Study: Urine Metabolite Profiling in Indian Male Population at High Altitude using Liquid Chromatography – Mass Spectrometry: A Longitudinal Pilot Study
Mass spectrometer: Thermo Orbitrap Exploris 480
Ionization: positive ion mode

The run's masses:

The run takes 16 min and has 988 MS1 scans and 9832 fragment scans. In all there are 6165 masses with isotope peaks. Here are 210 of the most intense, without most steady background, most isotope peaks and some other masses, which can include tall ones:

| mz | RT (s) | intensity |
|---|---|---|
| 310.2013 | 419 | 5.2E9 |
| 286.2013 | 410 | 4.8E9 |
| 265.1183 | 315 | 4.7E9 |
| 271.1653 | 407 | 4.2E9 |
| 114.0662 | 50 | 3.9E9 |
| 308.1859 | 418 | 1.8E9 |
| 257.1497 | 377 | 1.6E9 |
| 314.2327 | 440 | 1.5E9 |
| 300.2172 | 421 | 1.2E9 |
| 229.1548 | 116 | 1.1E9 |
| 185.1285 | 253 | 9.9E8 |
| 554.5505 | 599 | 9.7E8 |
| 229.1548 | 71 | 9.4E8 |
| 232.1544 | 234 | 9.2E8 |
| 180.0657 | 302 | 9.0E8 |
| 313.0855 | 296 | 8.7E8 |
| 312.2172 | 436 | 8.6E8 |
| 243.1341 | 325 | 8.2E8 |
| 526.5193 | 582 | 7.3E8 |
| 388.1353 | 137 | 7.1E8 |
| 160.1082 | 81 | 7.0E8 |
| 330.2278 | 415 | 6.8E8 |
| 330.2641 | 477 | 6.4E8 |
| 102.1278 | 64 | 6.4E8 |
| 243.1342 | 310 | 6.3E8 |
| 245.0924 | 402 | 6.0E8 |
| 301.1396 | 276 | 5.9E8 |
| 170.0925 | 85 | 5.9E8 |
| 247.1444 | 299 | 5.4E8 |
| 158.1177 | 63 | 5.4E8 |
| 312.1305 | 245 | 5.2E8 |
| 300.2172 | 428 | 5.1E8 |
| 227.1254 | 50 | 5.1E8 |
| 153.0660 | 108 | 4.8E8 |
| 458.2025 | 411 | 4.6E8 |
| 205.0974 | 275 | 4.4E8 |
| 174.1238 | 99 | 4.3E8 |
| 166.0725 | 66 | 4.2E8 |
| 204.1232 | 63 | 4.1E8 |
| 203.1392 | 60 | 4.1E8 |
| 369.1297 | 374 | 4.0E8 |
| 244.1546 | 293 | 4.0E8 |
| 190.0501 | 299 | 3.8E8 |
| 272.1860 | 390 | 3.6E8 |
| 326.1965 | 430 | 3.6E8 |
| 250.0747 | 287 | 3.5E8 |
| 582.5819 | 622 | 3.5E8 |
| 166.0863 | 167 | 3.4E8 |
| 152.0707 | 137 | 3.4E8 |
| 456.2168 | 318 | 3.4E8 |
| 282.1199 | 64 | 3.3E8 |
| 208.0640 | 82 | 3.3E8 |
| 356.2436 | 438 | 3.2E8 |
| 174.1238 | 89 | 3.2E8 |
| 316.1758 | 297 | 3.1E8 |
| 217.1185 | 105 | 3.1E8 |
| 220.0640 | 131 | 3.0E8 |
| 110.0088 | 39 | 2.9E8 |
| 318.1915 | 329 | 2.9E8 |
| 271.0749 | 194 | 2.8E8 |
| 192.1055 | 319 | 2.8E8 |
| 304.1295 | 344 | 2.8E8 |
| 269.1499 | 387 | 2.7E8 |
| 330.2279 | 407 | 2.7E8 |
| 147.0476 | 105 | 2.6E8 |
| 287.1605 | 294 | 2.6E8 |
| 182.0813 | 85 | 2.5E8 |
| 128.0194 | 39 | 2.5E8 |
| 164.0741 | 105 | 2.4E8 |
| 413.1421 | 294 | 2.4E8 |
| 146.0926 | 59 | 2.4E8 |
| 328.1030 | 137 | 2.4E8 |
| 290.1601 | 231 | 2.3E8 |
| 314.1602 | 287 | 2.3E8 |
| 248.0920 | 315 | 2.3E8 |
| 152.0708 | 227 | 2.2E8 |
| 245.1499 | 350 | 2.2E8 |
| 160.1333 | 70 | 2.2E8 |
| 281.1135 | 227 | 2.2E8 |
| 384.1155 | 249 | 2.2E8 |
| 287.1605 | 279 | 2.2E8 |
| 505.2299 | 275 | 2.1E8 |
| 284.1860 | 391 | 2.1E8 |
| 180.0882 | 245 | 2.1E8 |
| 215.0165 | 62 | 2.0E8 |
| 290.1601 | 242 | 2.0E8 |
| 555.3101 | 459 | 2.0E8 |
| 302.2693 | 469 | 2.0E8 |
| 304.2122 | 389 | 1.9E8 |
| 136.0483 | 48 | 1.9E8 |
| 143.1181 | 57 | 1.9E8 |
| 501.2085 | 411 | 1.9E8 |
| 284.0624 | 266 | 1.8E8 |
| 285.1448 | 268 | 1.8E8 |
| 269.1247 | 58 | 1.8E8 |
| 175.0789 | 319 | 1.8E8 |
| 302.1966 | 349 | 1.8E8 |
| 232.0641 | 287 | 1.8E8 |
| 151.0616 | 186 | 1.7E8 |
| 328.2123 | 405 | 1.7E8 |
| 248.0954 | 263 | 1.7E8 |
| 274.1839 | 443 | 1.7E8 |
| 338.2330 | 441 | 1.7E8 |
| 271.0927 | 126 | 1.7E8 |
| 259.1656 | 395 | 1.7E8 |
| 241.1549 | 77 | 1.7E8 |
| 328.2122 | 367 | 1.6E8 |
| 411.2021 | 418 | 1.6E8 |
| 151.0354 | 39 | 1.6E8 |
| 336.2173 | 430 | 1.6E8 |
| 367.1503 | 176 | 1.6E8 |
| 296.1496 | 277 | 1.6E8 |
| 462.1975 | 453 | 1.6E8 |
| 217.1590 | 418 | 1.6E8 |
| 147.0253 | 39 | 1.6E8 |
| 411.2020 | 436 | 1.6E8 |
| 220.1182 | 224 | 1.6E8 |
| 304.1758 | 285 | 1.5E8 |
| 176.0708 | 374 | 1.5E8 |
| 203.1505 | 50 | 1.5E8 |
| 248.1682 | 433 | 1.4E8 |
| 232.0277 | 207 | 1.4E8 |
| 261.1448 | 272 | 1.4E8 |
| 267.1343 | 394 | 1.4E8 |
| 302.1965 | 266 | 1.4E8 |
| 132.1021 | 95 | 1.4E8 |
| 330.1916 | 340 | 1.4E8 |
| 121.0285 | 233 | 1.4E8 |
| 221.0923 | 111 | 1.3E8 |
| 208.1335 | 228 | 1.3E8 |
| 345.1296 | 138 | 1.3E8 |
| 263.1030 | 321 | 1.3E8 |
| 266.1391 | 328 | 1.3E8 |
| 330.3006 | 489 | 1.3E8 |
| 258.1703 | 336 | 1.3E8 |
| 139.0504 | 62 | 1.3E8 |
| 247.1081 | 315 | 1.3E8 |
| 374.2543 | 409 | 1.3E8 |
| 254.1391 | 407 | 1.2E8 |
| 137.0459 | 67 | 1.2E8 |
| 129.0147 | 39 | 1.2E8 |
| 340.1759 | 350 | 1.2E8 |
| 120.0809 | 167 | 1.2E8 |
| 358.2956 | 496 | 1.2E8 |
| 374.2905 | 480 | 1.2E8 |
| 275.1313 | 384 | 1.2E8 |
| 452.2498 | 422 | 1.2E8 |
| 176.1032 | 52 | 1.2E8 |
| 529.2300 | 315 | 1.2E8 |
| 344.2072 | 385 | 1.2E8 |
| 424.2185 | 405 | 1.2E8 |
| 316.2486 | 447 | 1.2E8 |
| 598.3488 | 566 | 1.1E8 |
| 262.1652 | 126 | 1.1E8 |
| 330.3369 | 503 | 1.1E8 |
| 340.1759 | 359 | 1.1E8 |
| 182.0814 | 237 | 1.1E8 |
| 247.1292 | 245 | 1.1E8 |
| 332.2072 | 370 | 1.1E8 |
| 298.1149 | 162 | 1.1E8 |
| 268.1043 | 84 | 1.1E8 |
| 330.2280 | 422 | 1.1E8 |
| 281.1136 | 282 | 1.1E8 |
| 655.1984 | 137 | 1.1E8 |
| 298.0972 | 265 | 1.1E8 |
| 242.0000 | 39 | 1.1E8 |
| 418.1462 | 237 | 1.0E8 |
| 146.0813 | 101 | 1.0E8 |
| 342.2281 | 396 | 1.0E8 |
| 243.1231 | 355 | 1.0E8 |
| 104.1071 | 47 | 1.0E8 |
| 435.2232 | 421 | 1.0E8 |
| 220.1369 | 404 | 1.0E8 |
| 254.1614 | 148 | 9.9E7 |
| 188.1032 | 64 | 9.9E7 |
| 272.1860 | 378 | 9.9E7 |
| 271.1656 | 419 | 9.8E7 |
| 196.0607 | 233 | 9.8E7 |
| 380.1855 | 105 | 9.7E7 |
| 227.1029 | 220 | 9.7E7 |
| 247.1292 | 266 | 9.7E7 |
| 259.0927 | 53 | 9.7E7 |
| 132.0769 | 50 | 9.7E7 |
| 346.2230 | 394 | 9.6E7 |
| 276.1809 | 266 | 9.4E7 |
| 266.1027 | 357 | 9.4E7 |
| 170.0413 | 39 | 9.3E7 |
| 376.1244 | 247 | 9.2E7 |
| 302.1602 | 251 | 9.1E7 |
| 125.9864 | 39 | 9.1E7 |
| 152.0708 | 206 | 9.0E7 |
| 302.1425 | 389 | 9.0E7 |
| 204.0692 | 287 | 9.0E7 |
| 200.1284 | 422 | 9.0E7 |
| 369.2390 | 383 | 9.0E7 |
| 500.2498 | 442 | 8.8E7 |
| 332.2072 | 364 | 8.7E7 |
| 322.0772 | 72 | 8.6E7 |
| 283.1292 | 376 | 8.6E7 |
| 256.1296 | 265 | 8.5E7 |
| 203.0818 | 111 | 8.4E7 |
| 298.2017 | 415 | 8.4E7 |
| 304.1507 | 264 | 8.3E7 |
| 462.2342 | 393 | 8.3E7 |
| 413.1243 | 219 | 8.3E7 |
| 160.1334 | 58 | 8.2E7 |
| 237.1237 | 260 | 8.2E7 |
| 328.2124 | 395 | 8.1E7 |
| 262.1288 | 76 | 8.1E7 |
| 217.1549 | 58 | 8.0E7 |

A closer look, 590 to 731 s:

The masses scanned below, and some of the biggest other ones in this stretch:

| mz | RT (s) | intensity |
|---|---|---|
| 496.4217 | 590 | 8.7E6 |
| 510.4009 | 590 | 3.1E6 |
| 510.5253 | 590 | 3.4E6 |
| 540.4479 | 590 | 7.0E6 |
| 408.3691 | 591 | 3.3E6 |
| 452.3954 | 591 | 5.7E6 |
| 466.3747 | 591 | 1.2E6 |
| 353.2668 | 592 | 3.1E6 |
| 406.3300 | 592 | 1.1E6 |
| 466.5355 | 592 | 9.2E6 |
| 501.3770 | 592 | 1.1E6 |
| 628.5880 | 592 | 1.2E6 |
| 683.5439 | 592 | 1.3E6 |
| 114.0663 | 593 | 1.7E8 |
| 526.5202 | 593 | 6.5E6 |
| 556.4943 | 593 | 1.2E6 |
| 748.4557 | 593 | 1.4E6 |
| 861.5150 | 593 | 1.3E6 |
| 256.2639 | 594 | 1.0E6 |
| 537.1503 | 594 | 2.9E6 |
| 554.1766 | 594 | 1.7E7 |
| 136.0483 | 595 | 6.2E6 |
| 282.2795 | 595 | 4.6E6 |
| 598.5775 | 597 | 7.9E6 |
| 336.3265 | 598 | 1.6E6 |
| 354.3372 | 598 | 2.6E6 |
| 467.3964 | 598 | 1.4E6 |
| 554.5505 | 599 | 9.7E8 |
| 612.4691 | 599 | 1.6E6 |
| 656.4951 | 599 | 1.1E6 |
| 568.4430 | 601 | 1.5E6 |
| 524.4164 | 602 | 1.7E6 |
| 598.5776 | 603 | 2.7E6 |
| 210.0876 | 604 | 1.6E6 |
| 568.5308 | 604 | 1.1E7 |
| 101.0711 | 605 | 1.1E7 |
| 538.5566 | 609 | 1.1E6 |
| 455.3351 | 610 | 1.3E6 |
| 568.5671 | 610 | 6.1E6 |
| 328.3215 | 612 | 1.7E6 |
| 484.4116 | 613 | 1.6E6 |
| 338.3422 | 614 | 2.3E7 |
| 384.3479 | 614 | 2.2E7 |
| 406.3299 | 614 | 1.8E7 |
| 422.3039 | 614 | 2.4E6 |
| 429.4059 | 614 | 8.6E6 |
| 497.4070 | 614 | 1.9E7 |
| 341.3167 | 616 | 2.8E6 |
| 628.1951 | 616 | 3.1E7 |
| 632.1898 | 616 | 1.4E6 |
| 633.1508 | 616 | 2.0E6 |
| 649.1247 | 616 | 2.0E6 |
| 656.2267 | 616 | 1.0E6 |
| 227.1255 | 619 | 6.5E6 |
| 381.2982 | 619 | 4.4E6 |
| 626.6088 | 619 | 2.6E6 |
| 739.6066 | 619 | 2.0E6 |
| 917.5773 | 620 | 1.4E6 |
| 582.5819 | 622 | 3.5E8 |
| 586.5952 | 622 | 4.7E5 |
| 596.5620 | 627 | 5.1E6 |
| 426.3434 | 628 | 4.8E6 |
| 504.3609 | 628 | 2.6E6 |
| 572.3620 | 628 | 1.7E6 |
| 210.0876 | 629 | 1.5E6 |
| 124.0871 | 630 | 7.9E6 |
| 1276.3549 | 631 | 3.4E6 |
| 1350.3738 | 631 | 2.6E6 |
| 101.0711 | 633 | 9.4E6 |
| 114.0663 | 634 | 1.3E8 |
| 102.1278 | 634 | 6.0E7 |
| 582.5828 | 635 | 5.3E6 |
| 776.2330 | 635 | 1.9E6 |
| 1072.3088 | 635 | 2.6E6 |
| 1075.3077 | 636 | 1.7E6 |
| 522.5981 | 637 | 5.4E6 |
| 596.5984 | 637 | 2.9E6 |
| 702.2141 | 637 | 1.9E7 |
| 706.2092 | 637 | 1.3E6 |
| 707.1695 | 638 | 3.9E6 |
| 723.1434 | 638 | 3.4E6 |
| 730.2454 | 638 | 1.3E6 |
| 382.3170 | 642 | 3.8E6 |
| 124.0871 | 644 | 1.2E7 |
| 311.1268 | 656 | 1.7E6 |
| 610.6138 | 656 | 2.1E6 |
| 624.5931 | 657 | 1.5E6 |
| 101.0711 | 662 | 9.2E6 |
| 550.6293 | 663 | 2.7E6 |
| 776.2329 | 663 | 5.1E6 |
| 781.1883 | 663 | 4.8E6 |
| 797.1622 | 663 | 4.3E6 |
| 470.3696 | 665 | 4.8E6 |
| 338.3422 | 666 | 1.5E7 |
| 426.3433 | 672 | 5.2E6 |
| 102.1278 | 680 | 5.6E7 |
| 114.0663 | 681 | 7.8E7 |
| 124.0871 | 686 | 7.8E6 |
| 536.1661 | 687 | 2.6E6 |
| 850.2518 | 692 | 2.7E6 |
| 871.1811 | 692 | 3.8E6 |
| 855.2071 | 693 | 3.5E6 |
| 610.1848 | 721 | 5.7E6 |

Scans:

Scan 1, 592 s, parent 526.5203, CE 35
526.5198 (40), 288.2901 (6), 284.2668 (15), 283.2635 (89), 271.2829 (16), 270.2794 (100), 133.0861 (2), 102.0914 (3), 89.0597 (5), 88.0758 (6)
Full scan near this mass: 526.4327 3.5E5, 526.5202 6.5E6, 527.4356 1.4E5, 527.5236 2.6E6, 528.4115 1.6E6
Ion formula probably C33H68NO3+. This spectrum alone may not be enough to confirm it. Confidence 0.83.
Peak assignments: 526.5198: C33H68NO3+ (precursor); 288.2901: C17H38NO2+; 283.2635: C18H35O2+; 270.2794: C17H36NO+; 88.0758: C4H10NO+

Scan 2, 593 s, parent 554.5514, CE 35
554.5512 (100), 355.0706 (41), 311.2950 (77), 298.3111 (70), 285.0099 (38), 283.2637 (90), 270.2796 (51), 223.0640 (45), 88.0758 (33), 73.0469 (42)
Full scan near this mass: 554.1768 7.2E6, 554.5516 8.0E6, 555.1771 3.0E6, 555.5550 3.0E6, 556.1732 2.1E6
Low-mass fragments fit 88.0758 C4H10NO+. The spectrum may be mixed.

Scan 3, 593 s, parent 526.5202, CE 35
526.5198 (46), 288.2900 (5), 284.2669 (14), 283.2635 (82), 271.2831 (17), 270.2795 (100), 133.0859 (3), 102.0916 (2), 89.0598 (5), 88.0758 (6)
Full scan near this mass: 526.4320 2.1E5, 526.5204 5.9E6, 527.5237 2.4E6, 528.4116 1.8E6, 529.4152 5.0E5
Ion formula probably C33H68NO3+. This spectrum alone may not be enough to confirm it. Confidence 0.83.
Peak assignments: 526.5198: C33H68NO3+ (precursor); 288.2900: C17H38NO2+; 283.2635: C18H35O2+; 270.2795: C17H36NO+; 88.0758: C4H10NO+

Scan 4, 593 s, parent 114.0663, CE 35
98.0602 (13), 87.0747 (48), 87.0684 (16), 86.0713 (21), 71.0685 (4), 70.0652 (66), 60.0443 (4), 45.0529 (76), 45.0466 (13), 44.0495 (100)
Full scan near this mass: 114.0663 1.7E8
[M+H]+ of C4H7N3O; a weak lead is Creatinine, CN1CC(=O)NC1=N or something close to it.

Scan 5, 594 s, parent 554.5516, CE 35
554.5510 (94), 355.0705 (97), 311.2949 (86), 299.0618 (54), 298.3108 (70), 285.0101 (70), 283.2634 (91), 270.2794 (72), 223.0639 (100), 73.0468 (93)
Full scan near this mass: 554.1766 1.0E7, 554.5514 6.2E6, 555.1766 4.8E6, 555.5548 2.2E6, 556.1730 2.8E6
Not annotated. The spectrum may be mixed.

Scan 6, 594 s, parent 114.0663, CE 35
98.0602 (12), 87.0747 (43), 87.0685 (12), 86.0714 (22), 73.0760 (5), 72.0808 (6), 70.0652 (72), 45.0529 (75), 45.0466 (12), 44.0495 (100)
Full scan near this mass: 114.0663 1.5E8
[M+H]+ of C4H7N3O; a weak lead is Creatinine, CN1CC(=O)NC1=N or something close to it.

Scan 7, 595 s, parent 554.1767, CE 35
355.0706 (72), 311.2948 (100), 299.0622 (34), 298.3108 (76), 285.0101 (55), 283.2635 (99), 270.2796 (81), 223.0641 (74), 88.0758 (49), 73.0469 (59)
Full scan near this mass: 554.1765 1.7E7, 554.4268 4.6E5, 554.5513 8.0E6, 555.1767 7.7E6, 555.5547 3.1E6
Low-mass fragments fit 88.0758 C4H10NO+.

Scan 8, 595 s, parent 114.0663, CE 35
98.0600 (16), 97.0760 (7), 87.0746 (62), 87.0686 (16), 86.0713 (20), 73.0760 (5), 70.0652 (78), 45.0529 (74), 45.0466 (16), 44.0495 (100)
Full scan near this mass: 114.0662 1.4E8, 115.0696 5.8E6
[M+H]+ of C4H7N3O; a weak lead is Creatinine, CN1CC(=O)NC1=N or something close to it.

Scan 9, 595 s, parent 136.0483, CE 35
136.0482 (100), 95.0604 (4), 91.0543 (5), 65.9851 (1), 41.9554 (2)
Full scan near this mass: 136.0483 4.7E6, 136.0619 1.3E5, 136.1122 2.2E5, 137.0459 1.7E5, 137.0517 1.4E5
Ion formula C4H7N3NaO+; adduct and structure open. Another ion of the same compound would help confirm this.

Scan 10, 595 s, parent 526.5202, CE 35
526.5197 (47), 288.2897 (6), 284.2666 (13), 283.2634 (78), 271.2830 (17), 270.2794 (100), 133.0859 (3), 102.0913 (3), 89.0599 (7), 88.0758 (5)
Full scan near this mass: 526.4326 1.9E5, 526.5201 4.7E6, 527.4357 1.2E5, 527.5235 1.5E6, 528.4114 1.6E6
Ion formula probably C33H68NO3+. This spectrum alone may not be enough to confirm it. Confidence 0.83.
Peak assignments: 526.5197: C33H68NO3+ (precursor); 288.2897: C17H38NO2+; 283.2634: C18H35O2+; 270.2794: C17H36NO+; 88.0758: C4H10NO+

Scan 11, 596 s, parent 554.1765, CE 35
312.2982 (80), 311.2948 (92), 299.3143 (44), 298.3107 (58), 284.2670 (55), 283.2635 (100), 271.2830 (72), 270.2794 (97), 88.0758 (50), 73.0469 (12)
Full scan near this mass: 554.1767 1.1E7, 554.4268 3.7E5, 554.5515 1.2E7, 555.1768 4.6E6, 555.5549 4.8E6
Likely siloxane background ion. A better scan would help confirm this. Confidence 0.93. The spectrum may be mixed.

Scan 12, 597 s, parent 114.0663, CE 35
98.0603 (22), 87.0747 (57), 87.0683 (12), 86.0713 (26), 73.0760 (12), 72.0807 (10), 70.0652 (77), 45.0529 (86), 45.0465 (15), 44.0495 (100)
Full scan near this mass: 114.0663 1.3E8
[M+H]+ of C4H7N3O; a weak lead is Creatinine, CN1CC(=O)NC1=N or something close to it. Much of the strong signal is not assigned to this ion.

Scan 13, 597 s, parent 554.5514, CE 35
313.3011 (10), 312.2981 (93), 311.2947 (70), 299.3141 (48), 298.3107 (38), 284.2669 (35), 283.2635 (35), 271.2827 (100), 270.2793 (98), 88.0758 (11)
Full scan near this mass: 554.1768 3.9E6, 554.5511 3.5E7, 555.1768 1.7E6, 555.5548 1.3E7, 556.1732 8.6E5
Ion formula probably C35H72NO3+. Much of the strong signal is not assigned to this ion.

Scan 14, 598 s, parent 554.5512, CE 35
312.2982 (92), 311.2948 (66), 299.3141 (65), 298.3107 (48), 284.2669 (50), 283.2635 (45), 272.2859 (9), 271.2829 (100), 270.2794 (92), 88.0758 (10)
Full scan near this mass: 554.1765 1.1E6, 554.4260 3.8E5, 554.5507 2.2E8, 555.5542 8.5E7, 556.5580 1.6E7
Ion formula probably C35H72NO3+. Much of the strong signal is not assigned to this ion.

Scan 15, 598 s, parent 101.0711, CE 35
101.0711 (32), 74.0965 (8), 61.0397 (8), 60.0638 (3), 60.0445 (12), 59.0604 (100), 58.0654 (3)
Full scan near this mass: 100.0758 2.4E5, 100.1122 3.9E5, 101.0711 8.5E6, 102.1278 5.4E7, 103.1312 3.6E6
Likely formula C4H8N2O ([M+H]+, ion C4H9N2O+). Confidence 0.79.
Peak assignments: 101.0711: C4H9N2O+ (precursor); 60.0445: C2H6NO+; 59.0604: C2H7N2+
Chance of each structure for C4H8N2O [M+H]+: N-(1-aminoethenyl)acetamide, C=C(N)NC(C)=O (19%); N-(methyliminomethyl)acetamide, CN=CNC(C)=O (7%); something else (74%)

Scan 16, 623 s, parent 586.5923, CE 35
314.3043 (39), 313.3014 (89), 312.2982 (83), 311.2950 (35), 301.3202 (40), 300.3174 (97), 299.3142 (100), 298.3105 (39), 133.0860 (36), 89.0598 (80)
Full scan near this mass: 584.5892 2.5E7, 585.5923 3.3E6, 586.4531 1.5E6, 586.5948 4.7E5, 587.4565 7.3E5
Low-mass fragments fit 133.0860 C6H13O3+, 89.0598 C4H9O2+. Often a marker: 133.0860 (polyethylene glycol unit), 89.0598 (polyethylene glycol unit); isomers are possible. The spectrum may be mixed.

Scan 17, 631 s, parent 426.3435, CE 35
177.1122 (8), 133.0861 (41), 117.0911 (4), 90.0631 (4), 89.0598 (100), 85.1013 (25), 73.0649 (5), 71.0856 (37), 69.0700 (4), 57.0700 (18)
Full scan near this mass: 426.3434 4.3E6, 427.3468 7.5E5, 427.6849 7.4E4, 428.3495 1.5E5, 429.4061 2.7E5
[M+NH4]+ of C21H44O7; a weak lead is CCCCCCCCCOCCOCCOCCOCCOCCOCCO or something close to it. Confidence 0.52. Class: Organooxygen compounds.
Peak assignments: 177.1122: C8H17O4+; 133.0861: C6H13O3+; 89.0598: C4H9O2+; 85.1013: C6H13+; 73.0649: C4H9O+; 71.0856: C5H11+; 57.0700: C4H9+
Chance of each structure for C21H44O7 [M+NH4]+: CCCCCCCCCOCCOCCOCCOCCOCCOCCO (37%); CC(C)CCCCCCOCCOCCOCCOCCOCCOCCO (in silico) (4%); something else (59%)

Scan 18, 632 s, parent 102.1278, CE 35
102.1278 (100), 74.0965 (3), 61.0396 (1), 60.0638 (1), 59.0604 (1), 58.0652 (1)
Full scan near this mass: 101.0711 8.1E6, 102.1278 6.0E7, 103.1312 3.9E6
Likely formula C6H15N ([M+H]+, ion C6H16N+). Confidence 0.78. Class: Organonitrogen compounds.
Peak assignments: 102.1278: C6H16N+ (precursor); 74.0965: C4H12N+; 58.0652: C3H8N+
Chance of each structure for C6H15N [M+H]+: Triethylamine, CCN(CC)CC (49%); hexylamine, CCCCCCN (14%); 1,3-Dimethylbutylamine, CC(C)CC(C)N (3%); something else (34%)

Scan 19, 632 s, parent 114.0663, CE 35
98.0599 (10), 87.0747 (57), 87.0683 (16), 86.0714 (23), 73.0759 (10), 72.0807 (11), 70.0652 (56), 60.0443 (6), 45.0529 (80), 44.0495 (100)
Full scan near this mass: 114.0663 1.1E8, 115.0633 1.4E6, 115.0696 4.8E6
[M+H]+ of C4H7N3O; a weak lead is Creatinine, CN1CC(=O)NC1=N or something close to it. Much of the strong signal is not assigned to this ion.

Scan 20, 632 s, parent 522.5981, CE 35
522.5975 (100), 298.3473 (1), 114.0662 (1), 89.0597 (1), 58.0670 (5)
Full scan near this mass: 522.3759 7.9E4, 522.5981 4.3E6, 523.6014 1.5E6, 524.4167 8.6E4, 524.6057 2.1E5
Ion formula C36H76N+; adduct and structure open. A better scan would help confirm this.

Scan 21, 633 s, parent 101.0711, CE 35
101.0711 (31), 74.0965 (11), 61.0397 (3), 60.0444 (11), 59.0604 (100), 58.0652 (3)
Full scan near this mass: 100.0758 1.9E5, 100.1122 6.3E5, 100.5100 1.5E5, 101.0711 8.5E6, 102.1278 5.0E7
Likely formula C4H8N2O ([M+H]+, ion C4H9N2O+). Confidence 0.78.
Peak assignments: 101.0711: C4H9N2O+ (precursor); 60.0444: C2H6NO+; 59.0604: C2H7N2+
Chance of each structure for C4H8N2O [M+H]+: N-(1-aminoethenyl)acetamide, C=C(N)NC(C)=O (9%); N-(methyliminomethyl)acetamide, CN=CNC(C)=O (7%); something else (84%)

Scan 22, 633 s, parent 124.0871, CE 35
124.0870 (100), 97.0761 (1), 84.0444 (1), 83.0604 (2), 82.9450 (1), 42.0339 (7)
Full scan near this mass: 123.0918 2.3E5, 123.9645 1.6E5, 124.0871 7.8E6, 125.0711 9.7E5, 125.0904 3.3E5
Likely formula C6H9N3 ([M+H]+, ion C6H10N3+). Confidence 0.86.
Peak assignments: 124.0870: C6H10N3+ (precursor); 97.0761: C5H9N2+; 83.0604: C4H7N2+; 42.0339: C2H4N+
Chance of each structure for C6H9N3 [M+H]+: 2,4,6-trimethyl-1,3,5-triazine, Cc1nc(C)nc(C)n1 (31%); something else (69%)

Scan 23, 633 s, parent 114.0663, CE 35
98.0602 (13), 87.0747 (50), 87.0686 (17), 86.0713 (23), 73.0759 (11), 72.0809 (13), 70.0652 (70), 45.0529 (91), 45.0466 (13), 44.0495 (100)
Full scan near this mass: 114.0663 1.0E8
[M+H]+ of C4H7N3O; a weak lead is Creatinine, CN1CC(=O)NC1=N or something close to it. Much of the strong signal is not assigned to this ion.

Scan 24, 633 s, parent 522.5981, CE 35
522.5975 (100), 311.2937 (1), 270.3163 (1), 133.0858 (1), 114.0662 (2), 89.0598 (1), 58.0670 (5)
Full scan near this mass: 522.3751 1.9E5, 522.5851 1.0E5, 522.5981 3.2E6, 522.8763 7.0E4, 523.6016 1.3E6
Ion formula C36H76N+; adduct and structure open. A better scan would help confirm this.

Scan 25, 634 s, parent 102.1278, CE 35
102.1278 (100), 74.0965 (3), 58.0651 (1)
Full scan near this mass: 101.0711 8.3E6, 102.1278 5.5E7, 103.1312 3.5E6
Likely formula C6H15N ([M+H]+, ion C6H16N+). Confidence 0.91. Class: Organonitrogen compounds.
Peak assignments: 102.1278: C6H16N+ (precursor); 74.0965: C4H12N+; 58.0651: C3H8N+
Chance of each structure for C6H15N [M+H]+: Triethylamine, CCN(CC)CC (49%); something else (51%)

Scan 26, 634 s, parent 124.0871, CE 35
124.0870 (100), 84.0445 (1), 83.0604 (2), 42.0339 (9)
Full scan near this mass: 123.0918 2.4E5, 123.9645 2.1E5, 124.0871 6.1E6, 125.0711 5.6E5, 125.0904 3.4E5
Likely formula C6H9N3 ([M+H]+, ion C6H10N3+). Confidence 0.86.
Peak assignments: 124.0870: C6H10N3+ (precursor); 83.0604: C4H7N2+; 42.0339: C2H4N+
Chance of each structure for C6H9N3 [M+H]+: 2,4,6-trimethyl-1,3,5-triazine, Cc1nc(C)nc(C)n1 (31%); something else (69%)

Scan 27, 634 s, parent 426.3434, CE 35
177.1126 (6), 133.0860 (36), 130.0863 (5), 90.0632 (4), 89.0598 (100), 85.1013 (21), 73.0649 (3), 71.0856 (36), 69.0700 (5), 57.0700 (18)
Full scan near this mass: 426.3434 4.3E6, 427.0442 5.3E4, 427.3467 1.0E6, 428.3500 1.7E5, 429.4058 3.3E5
[M+NH4]+ of C21H44O7; a weak lead is CCCCCCCCCOCCOCCOCCOCCOCCOCCO or something close to it. Confidence 0.52. Class: Organooxygen compounds.
Peak assignments: 177.1126: C8H17O4+; 133.0860: C6H13O3+; 89.0598: C4H9O2+; 85.1013: C6H13+; 71.0856: C5H11+; 69.0700: C5H9+; 57.0700: C4H9+
Chance of each structure for C21H44O7 [M+NH4]+: CCCCCCCCCOCCOCCOCCOCCOCCOCCO (37%); CC(C)CCCCCCOCCOCCOCCOCCOCCOCCO (in silico) (4%); something else (59%)

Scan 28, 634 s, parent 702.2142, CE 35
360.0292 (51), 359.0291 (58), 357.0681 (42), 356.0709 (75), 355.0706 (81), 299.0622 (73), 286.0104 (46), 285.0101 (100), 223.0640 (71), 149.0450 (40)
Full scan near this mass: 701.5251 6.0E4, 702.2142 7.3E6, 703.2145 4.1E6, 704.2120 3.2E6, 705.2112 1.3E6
Low-mass fragments fit 149.0450 C5H9O5+.

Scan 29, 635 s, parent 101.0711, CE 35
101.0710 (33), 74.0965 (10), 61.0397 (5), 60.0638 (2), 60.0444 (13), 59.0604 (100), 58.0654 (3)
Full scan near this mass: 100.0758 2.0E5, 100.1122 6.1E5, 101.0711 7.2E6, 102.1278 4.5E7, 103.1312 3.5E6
Likely formula C4H8N2O ([M+H]+, ion C4H9N2O+). Confidence 0.82. Class: Carboxylic acids and derivatives.
Peak assignments: 101.0710: C4H9N2O+ (precursor); 60.0444: C2H6NO+; 59.0604: C2H7N2+
Chance of each structure for C4H8N2O [M+H]+: N-(1-aminoethylidene)acetamide, CC(=O)N=C(C)N (20%); N-(methyliminomethyl)acetamide, CN=CNC(C)=O (5%); something else (75%)

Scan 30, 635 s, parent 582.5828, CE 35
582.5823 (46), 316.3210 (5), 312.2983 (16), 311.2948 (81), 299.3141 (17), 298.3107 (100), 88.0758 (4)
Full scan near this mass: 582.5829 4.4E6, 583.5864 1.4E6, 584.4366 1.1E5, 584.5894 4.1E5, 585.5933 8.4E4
Formula candidates: C37H76NO3+, score 0.89. The first would be C37H75NO3 as [M+H]+. Under C37H76NO3+: assigned product ions: 316.3210 C19H42NO2+, 311.2948 C20H39O2+, 298.3107 C19H40NO+, 88.0758 C4H10NO+.

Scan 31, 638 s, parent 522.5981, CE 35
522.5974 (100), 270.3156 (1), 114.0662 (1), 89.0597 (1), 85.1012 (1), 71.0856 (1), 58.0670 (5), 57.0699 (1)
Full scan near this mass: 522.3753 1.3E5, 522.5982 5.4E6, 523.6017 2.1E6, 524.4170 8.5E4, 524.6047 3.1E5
Ion formula C36H76N+; adduct and structure open.

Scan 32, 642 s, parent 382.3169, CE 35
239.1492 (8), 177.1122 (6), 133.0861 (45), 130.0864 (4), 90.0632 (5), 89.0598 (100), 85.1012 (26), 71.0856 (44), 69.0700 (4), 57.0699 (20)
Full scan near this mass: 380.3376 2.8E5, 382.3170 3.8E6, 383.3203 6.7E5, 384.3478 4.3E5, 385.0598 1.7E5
[M+NH4]+ of C19H40O6; a weak lead is 3,6,9,12,15-Pentaoxatetracosan-1-ol, CCCCCCCCCOCCOCCOCCOCCOCCO or something close to it. Confidence 0.51.
Peak assignments: 239.1492: C10H23O6+; 177.1122: C8H17O4+; 133.0861: C6H13O3+; 89.0598: C4H9O2+; 85.1012: C6H13+; 71.0856: C5H11+; 69.0700: C5H9+; 57.0699: C4H9+
Chance of each structure for C19H40O6 [M+NH4]+: 3,6,9,12,15-Pentaoxatetracosan-1-ol, CCCCCCCCCOCCOCCOCCOCCOCCO (37%); CCC(C)CCCCCOCCOCCOCCOCCOCCO (7%); CCCCCCC(C)COCCOCCOCCOCCOCCO (7%); CCCC(C)CCCCOCCOCCOCCOCCOCCO (5%); CCCCCC(C)CCOCCOCCOCCOCCOCCO (5%); something else (39%)

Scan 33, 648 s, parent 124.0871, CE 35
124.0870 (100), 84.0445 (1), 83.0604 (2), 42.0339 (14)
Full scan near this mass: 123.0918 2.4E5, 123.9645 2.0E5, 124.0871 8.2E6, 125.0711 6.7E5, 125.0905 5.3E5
Likely formula C6H9N3 ([M+H]+, ion C6H10N3+). Confidence 0.86.
Peak assignments: 124.0870: C6H10N3+ (precursor); 83.0604: C4H7N2+; 42.0339: C2H4N+
Chance of each structure for C6H9N3 [M+H]+: 2,4,6-trimethyl-1,3,5-triazine, Cc1nc(C)nc(C)n1 (31%); something else (69%)

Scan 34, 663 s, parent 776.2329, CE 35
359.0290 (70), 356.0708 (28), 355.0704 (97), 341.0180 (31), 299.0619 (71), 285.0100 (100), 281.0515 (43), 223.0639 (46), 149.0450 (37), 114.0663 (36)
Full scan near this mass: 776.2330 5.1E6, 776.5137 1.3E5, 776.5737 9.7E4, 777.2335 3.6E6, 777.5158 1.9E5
Low-mass fragments fit 149.0450 C5H9O5+, 114.0663 C4H8N3O+.

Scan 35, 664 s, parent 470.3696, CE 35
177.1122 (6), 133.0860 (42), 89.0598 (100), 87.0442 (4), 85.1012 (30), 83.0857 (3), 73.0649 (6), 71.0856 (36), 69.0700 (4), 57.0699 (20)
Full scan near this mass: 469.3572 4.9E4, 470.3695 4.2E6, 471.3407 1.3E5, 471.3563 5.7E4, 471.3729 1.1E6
[M+NH4]+ of C23H48O8; a weak lead is CCCCCCCCCOCCOCCOCCOCCOCCOCCOCCO or something close to it. Confidence 0.52. Class: Organooxygen compounds.
Peak assignments: 177.1122: C8H17O4+; 133.0860: C6H13O3+; 89.0598: C4H9O2+; 87.0442: C4H7O2+; 85.1012: C6H13+; 73.0649: C4H9O+; 71.0856: C5H11+; 57.0699: C4H9+
Chance of each structure for C23H48O8 [M+NH4]+: CCCCCCCCCOCCOCCOCCOCCOCCOCCOCCO (41%); CCC(C)CCCCCOCCOCCOCCOCCOCCOCCOCCO (in silico) (3%); CC(C)CCCCCCOCCOCCOCCOCCOCCOCCOCCO (in silico) (3%); something else (53%)

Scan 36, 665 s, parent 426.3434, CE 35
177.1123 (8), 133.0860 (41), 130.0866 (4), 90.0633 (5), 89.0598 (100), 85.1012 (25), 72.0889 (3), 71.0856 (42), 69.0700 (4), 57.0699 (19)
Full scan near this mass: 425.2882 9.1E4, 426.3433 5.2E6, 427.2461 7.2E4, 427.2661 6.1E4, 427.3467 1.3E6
[M+NH4]+ of C21H44O7; a weak lead is CCCCCCCCCOCCOCCOCCOCCOCCOCCO or something close to it. Confidence 0.52. Class: Organooxygen compounds.
Peak assignments: 177.1123: C8H17O4+; 133.0860: C6H13O3+; 89.0598: C4H9O2+; 85.1012: C6H13+; 71.0856: C5H11+; 57.0699: C4H9+
Chance of each structure for C21H44O7 [M+NH4]+: CCCCCCCCCOCCOCCOCCOCCOCCOCCO (37%); CC(C)CCCCCCOCCOCCOCCOCCOCCOCCO (in silico) (4%); something else (59%)

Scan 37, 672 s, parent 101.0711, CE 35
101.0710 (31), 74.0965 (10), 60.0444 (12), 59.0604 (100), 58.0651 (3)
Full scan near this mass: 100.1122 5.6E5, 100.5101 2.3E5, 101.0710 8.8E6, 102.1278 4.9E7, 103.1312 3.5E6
Likely formula C4H8N2O ([M+H]+, ion C4H9N2O+). Confidence 0.82. Class: Carboxylic acids and derivatives.
Peak assignments: 101.0710: C4H9N2O+ (precursor); 60.0444: C2H6NO+; 59.0604: C2H7N2+
Chance of each structure for C4H8N2O [M+H]+: N-(1-aminoethylidene)acetamide, CC(=O)N=C(C)N (20%); N-(methyliminomethyl)acetamide, CN=CNC(C)=O (5%); something else (75%)

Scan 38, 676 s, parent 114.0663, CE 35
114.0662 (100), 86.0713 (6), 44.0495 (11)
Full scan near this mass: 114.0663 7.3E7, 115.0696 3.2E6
Ion formula C4H8N3O+; adduct and structure open. Possibly formed in the source. Confidence 1.00.
Peak assignments: 114.0662: C4H8N3O+ (precursor); 86.0713: C3H8N3+; 44.0495: C2H6N+

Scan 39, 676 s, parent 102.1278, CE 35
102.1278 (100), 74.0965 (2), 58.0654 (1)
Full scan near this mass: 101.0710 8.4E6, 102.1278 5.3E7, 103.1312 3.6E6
Likely formula C6H15N ([M+H]+, ion C6H16N+). Confidence 0.91. Class: Organonitrogen compounds.
Peak assignments: 102.1278: C6H16N+ (precursor); 74.0965: C4H12N+; 58.0654: C3H8N+
Chance of each structure for C6H15N [M+H]+: Triethylamine, CCN(CC)CC (49%); something else (51%)

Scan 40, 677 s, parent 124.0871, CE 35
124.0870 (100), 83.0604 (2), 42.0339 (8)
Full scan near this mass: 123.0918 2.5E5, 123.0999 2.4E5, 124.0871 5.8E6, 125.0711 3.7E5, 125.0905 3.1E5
Likely formula C6H9N3 ([M+H]+, ion C6H10N3+). Confidence 0.86.
Peak assignments: 124.0870: C6H10N3+ (precursor); 83.0604: C4H7N2+; 42.0339: C2H4N+
Chance of each structure for C6H9N3 [M+H]+: 2,4,6-trimethyl-1,3,5-triazine, Cc1nc(C)nc(C)n1 (31%); something else (69%)

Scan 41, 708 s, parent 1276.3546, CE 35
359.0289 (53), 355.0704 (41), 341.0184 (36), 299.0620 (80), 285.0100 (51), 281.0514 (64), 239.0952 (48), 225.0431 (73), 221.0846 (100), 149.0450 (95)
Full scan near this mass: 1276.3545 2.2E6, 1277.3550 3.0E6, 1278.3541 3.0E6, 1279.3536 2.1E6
Low-mass fragments fit 149.0450 C5H9O5+.

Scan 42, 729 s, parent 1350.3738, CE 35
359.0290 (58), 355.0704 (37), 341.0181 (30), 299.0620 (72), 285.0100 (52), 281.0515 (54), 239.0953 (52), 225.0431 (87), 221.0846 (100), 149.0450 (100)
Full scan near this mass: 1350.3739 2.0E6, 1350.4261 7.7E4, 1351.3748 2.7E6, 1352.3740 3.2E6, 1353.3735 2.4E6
Low-mass fragments fit 149.0450 C5H9O5+.

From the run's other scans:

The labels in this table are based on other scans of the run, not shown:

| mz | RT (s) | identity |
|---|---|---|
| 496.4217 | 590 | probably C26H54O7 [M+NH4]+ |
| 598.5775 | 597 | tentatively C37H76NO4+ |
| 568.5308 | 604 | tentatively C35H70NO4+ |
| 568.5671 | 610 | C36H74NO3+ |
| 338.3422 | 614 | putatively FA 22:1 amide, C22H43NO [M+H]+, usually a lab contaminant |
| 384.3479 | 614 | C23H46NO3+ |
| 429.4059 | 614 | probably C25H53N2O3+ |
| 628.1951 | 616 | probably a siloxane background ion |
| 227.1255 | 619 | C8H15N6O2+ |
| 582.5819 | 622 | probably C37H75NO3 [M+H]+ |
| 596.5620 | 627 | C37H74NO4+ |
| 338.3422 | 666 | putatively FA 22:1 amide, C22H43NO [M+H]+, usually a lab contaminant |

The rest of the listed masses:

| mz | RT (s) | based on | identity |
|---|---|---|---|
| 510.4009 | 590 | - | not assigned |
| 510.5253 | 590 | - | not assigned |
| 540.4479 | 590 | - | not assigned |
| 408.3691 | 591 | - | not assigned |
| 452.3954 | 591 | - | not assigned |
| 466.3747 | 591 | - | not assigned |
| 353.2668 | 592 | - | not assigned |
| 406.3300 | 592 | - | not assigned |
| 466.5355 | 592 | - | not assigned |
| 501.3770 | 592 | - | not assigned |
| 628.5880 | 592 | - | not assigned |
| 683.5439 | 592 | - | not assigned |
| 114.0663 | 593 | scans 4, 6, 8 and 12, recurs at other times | tentatively Creatinine or an isomer, C4H7N3O [M+H]+ (perhaps background, or a peak's tail) |
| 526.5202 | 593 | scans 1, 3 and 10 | tentatively C33H68NO3+ |
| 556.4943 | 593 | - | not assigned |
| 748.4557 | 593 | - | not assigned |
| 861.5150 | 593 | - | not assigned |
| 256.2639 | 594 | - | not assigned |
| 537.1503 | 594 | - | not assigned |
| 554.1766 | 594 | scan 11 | probably a siloxane background ion |
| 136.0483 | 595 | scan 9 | probably C4H7N3NaO+ |
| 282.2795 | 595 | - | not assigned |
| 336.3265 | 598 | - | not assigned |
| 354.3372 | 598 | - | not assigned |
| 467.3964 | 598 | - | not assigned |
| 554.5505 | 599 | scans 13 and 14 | tentatively C35H72NO3+ (the spectrum may be mixed) |
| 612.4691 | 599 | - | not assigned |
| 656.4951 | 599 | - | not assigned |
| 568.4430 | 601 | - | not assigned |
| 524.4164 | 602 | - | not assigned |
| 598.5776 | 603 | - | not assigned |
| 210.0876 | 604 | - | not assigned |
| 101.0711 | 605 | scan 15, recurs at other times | probably C4H8N2O [M+H]+ (perhaps background, or a peak's tail) |
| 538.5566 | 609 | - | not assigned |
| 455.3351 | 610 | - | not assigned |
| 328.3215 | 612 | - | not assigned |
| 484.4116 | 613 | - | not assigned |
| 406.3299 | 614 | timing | probably [M+Na]+ of the molecule that gives 384.3479 (C23H45NO3) |
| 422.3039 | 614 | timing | probably [M+K]+ of the molecule that gives 384.3479 (C23H45NO3) |
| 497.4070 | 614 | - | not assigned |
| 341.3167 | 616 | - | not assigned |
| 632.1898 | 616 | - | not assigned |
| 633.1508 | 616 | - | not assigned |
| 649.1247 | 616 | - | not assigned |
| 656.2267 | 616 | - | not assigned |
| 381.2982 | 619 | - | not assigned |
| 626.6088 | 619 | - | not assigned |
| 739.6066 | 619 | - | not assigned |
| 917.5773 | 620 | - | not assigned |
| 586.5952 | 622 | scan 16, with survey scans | probably an isotope peak of 582.5819 |
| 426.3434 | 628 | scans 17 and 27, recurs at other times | tentatively CCCCCCCCCOCCOCCOCCOCCOCCOCCO or an isomer, C21H44O7 [M+NH4]+, usually a lab contaminant (perhaps background, or a peak's tail) |
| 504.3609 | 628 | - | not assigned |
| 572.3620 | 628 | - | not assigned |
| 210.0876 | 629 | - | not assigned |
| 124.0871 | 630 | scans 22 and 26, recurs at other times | probably C6H9N3 [M+H]+ (perhaps background, or a peak's tail) |
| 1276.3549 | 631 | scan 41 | not assigned |
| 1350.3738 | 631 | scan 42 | not assigned |
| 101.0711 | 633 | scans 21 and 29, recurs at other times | probably C4H8N2O [M+H]+ (perhaps background, or a peak's tail) |
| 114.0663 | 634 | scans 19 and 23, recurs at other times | tentatively Creatinine or an isomer, C4H7N3O [M+H]+ (the spectrum may be mixed) (perhaps background, or a peak's tail) |
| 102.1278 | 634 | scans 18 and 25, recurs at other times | probably C6H15N [M+H]+ (perhaps background, or a peak's tail) |
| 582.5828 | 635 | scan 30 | not assigned |
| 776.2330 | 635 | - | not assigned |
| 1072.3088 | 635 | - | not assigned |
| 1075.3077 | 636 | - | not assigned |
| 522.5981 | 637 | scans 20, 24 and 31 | probably C36H76N+ |
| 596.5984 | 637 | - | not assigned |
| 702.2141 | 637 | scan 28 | not assigned |
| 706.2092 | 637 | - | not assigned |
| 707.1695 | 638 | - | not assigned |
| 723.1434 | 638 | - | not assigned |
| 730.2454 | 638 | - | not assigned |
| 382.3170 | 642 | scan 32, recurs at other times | tentatively 3,6,9,12,15-Pentaoxatetracosan-1-ol or an isomer, C19H40O6 [M+NH4]+, usually a lab contaminant (perhaps background, or a peak's tail) |
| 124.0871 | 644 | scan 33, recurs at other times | probably C6H9N3 [M+H]+ (perhaps background, or a peak's tail) |
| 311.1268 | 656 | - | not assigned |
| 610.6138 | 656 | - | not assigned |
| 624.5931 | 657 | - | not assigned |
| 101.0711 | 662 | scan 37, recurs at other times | probably C4H8N2O [M+H]+ (perhaps background, or a peak's tail) |
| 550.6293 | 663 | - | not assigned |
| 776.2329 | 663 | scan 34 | not assigned |
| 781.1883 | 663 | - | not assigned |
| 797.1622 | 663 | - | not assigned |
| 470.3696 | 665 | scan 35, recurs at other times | tentatively CCCCCCCCCOCCOCCOCCOCCOCCOCCOCCO or an isomer, C23H48O8 [M+NH4]+, usually a lab contaminant (perhaps background, or a peak's tail) |
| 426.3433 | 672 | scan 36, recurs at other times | tentatively CCCCCCCCCOCCOCCOCCOCCOCCOCCO or an isomer, C21H44O7 [M+NH4]+, usually a lab contaminant (perhaps background, or a peak's tail) |
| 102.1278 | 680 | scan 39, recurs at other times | probably C6H15N [M+H]+ (perhaps background, or a peak's tail) |
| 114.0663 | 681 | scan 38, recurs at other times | C4H8N3O+ (perhaps background, or a peak's tail) |
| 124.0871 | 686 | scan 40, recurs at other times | probably C6H9N3 [M+H]+ (perhaps background, or a peak's tail) |
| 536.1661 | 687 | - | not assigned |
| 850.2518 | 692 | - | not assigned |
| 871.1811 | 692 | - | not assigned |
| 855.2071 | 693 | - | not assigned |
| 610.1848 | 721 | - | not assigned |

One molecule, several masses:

- At 614 s, 3 masses probably come from one molecule, C23H45NO3: 384.3479 [M+H]+, 406.3299 [M+Na]+ and 422.3039 [M+K]+.